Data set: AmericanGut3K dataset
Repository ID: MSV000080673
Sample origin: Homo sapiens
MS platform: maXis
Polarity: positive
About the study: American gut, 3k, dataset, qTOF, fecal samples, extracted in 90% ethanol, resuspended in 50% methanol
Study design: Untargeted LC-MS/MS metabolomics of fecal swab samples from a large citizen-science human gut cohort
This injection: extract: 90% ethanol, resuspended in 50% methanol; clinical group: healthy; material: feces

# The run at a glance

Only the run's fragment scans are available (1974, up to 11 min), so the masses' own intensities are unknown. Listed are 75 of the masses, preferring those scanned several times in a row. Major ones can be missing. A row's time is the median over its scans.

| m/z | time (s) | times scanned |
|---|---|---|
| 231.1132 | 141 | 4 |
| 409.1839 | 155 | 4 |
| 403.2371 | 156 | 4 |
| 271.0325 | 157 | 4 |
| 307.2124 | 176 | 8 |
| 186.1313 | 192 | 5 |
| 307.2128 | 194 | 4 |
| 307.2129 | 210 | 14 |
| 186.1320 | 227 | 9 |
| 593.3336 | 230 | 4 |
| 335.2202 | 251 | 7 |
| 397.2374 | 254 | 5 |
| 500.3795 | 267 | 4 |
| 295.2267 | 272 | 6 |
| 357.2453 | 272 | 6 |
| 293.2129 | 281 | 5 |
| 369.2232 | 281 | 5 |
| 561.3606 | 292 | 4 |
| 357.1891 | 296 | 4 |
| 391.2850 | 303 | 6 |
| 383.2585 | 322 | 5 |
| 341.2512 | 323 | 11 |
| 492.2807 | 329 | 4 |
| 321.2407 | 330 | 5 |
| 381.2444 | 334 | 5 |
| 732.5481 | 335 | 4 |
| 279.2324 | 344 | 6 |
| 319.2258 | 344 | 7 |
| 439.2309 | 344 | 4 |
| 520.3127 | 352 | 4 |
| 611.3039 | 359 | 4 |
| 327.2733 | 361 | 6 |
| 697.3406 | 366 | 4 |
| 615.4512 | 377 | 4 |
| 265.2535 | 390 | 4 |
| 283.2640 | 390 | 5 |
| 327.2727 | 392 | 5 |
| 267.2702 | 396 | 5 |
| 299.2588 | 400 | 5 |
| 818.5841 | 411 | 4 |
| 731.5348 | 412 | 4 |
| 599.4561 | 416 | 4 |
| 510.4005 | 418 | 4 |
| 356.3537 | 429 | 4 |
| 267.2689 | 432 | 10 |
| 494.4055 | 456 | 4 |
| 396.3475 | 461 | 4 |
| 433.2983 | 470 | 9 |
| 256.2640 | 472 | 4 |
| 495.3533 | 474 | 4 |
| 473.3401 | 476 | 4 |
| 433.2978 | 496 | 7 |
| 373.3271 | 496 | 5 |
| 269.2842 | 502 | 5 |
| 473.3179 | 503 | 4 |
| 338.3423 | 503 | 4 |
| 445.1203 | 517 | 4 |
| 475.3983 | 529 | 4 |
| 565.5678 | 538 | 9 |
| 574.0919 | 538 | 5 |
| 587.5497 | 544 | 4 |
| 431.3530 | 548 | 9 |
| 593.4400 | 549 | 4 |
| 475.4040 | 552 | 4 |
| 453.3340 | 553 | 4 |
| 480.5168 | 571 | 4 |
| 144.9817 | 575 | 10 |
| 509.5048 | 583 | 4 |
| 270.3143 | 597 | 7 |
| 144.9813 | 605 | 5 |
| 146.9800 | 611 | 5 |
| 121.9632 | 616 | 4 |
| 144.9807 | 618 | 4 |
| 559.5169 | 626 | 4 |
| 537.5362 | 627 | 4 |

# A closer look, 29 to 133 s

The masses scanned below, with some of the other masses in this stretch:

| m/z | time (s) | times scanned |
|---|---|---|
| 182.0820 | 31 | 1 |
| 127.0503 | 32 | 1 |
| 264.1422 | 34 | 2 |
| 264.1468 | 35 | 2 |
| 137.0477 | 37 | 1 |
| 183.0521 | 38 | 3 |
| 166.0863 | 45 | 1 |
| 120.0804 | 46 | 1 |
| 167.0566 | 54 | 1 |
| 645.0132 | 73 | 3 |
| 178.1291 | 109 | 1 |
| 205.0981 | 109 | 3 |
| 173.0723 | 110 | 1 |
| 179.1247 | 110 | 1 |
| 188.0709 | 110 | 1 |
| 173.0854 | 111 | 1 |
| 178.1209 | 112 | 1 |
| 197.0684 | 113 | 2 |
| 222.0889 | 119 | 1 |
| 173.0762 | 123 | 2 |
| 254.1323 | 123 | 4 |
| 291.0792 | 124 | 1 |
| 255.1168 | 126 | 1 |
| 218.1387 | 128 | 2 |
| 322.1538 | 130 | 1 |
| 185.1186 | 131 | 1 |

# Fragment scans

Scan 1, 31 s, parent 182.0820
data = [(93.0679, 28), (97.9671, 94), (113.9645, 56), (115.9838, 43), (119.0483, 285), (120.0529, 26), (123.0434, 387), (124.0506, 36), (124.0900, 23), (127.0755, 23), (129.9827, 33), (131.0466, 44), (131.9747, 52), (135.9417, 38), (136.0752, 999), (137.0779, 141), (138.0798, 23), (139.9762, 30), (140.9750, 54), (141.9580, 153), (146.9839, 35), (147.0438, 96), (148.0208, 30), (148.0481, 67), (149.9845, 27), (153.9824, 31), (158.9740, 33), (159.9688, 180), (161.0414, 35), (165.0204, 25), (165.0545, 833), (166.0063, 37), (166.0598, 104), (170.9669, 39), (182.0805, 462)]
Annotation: Formula candidates: C9H12NO3+ 0.84. Top candidate: [M+H]+ of C9H11NO3. If C9H12NO3+: peaks explained: 165.0545 C9H9O3+, 147.0438 C9H7O2+, 136.0752 C8H10NO+, 123.0434 C7H7O2+, 119.0483 C8H7O+. Neutral losses: NH3 to 165.0545, CH2O2 to 136.0752.

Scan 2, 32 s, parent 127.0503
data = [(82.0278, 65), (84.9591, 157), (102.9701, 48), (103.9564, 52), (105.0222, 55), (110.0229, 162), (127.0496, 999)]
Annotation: C5H7N2O2+; most likely C5H6N2O2 as [M+H]+. No structure assigned.

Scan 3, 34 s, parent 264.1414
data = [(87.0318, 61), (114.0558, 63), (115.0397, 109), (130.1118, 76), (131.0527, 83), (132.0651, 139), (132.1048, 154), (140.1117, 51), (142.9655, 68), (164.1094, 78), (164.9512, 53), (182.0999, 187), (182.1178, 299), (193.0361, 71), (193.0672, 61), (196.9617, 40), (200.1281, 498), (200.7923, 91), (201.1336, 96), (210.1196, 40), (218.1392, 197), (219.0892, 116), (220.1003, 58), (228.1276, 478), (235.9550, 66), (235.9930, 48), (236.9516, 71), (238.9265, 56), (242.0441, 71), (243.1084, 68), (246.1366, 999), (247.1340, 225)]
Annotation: Unknown.

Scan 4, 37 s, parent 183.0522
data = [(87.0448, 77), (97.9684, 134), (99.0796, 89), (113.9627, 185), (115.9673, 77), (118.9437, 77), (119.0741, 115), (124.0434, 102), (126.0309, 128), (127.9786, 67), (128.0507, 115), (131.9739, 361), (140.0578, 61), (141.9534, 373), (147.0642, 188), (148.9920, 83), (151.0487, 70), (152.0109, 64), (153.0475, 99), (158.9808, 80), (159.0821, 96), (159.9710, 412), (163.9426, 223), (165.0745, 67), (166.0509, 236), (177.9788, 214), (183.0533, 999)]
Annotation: Neutral losses: CH5N to 152.0109. Fragments with one fitting formula: 87.0448 C4H7O2+.

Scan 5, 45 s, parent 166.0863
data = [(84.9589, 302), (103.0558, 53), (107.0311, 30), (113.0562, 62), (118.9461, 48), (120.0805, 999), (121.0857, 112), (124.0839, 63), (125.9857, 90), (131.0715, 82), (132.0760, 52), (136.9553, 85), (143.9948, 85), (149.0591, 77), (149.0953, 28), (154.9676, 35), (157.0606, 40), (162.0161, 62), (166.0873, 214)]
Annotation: Best structure, with high confidence: Phenylalanine, NC(Cc1ccccc1)C(=O)O (C9H11NO2, [M+H]+). Estimated probability 0.90. Class: Carboxylic acids and derivatives. A better scan would help confirm this.
Possible structures for C9H11NO2 [M+H]+ (probability): Phenylalanine, NC(Cc1ccccc1)C(=O)O (0.90) | something else (0.10)
Assigned peaks: 166.0873 C9H12NO2+ precursor | 149.0591 C9H9O2+ (NH3 lost) | 120.0805 C8H10N+ phenylalanine immonium

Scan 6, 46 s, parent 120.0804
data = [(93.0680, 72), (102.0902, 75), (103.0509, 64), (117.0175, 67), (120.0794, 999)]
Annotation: Ion formula probably C8H10N+. A better scan would help confirm this.

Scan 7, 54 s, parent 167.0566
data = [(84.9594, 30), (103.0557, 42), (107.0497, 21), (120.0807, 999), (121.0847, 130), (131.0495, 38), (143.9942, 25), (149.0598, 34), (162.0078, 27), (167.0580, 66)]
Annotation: Ion formula probably C6H7N4O2+. The call may need more than this one scan. Some main peaks are unassigned, so the spectrum may be mixed.

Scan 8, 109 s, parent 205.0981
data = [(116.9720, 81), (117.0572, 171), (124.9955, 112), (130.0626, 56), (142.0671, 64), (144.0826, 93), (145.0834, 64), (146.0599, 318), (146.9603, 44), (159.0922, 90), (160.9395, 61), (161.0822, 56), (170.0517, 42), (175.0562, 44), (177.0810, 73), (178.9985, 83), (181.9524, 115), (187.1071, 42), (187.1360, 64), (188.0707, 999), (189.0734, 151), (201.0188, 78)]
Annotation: C11H13N2O2+; most likely C11H12N2O2 as [M+H]+. No structure assigned. Estimated probability 0.81.
Possible structures for C11H12N2O2 [M+H]+ (probability): 2-(1H-indol-3-ylmethylamino)acetic acid, O=C(O)CNCc1c[nH]c2ccccc12 (0.18) | Tryptophan, NC(Cc1c[nH]c2ccccc12)C(=O)O (0.06) | something else (0.76)
Assigned peaks: 188.0707 C11H10NO2+ (NH3 lost) | 159.0922 C10H11N2+ (CH2O2 lost) | 146.0599 C9H8NO+ (C2H5NO lost) | 117.0572 C8H7N+•

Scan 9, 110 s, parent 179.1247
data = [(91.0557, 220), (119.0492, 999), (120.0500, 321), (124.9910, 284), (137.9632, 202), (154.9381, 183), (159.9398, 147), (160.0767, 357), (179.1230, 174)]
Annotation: The ion is C11H16NO+. The selected precursor is its M+1 isotope peak.

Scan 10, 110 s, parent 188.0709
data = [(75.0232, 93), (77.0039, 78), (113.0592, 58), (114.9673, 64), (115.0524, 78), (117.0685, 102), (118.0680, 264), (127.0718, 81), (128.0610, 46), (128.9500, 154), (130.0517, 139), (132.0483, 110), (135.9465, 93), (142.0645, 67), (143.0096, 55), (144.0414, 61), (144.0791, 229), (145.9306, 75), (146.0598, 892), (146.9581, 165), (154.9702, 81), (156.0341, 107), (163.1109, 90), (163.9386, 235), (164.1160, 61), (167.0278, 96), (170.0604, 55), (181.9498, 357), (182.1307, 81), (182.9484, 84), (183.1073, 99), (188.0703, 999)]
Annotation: Appears at about the same time as scan 8, and together they fit one molecule, C11H12N2O2, as [M+H]+ there and [M+H-NH3]+ here. The ion is then C11H10NO2+.

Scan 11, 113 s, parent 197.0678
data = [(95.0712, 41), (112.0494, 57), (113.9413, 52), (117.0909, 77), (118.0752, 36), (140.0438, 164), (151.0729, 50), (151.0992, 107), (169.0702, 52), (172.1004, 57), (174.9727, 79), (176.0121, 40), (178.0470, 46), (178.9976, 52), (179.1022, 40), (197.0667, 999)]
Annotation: The ion is C7H9N4O3+. A better scan would help confirm this.

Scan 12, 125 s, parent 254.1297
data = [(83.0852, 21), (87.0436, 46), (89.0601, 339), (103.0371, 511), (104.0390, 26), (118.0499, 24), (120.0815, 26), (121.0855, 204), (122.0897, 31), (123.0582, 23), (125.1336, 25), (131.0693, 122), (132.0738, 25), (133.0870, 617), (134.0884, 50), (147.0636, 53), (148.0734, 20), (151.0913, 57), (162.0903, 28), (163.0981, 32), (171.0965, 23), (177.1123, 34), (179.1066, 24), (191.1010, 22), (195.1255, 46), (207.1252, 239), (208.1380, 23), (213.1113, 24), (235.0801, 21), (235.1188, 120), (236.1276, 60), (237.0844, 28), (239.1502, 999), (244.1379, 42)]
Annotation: Unassigned.

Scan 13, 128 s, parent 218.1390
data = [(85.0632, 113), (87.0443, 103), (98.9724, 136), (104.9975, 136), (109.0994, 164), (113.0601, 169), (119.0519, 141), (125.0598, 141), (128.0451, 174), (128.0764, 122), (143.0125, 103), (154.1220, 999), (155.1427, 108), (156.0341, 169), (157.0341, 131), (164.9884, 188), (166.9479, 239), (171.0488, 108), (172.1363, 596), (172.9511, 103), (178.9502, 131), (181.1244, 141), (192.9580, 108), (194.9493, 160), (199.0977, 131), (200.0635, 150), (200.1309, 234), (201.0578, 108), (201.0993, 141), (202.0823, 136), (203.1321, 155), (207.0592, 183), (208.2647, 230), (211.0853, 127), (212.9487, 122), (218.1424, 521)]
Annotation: The ion is C10H20NO4+.

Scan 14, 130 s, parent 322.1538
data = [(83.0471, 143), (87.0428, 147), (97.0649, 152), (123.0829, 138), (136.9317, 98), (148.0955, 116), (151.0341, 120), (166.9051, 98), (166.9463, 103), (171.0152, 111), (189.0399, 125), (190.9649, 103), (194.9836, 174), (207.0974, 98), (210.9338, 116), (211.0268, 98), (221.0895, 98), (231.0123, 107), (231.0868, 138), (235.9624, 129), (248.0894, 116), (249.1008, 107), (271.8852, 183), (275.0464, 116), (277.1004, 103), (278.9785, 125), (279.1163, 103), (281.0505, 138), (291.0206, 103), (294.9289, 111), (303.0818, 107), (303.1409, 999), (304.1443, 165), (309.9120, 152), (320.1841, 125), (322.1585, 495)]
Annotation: Ion formula probably C19H20N3O2+. A better scan would help confirm this.

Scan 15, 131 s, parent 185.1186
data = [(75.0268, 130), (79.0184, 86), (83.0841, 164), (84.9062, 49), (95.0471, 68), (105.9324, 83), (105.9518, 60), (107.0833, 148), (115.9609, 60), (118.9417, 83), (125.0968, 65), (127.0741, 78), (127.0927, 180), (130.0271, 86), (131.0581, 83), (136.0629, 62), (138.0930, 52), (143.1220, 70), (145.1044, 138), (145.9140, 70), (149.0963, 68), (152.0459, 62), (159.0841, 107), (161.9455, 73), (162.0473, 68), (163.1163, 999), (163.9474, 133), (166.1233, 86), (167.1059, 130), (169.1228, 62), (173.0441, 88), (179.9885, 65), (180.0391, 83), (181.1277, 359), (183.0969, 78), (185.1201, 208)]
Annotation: Fragments with one fitting formula: 169.1228 C10H17O2+, 125.0968 C8H13O+.

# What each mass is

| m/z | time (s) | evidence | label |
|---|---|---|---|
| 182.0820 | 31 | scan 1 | unlabelled |
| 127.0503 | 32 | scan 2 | probably C5H6N2O2 [M+H]+ |
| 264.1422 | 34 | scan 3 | unlabelled |
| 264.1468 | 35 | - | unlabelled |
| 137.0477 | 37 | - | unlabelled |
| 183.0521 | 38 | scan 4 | unlabelled |
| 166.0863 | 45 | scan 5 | likely Phenylalanine, C9H11NO2 [M+H]+ |
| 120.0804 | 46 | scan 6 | tentatively C8H10N+ |
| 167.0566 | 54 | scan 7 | tentatively C6H7N4O2+ (the spectrum may be mixed) |
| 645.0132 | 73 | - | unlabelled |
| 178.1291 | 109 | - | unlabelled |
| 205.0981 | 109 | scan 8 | probably C11H12N2O2 [M+H]+ |
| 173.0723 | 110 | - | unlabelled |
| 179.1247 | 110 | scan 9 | perhaps an isotope peak of C11H16NO+ |
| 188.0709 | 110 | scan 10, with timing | probably [M+H-NH3]+ of the molecule that gives 205.0981 (C11H12N2O2) |
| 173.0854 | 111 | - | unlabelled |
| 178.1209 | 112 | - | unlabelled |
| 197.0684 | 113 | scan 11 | probably C7H9N4O3+ |
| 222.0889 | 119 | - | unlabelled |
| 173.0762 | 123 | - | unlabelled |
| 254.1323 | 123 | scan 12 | unlabelled |
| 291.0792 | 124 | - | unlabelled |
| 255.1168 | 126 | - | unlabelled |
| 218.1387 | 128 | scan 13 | probably C10H20NO4+ |
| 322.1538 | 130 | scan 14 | tentatively C19H20N3O2+ |
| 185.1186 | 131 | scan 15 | unlabelled |

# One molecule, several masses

- At 109 s, 2 masses probably come from one molecule, C11H12N2O2: 205.0981 [M+H]+ and 188.0709 [M+H-NH3]+.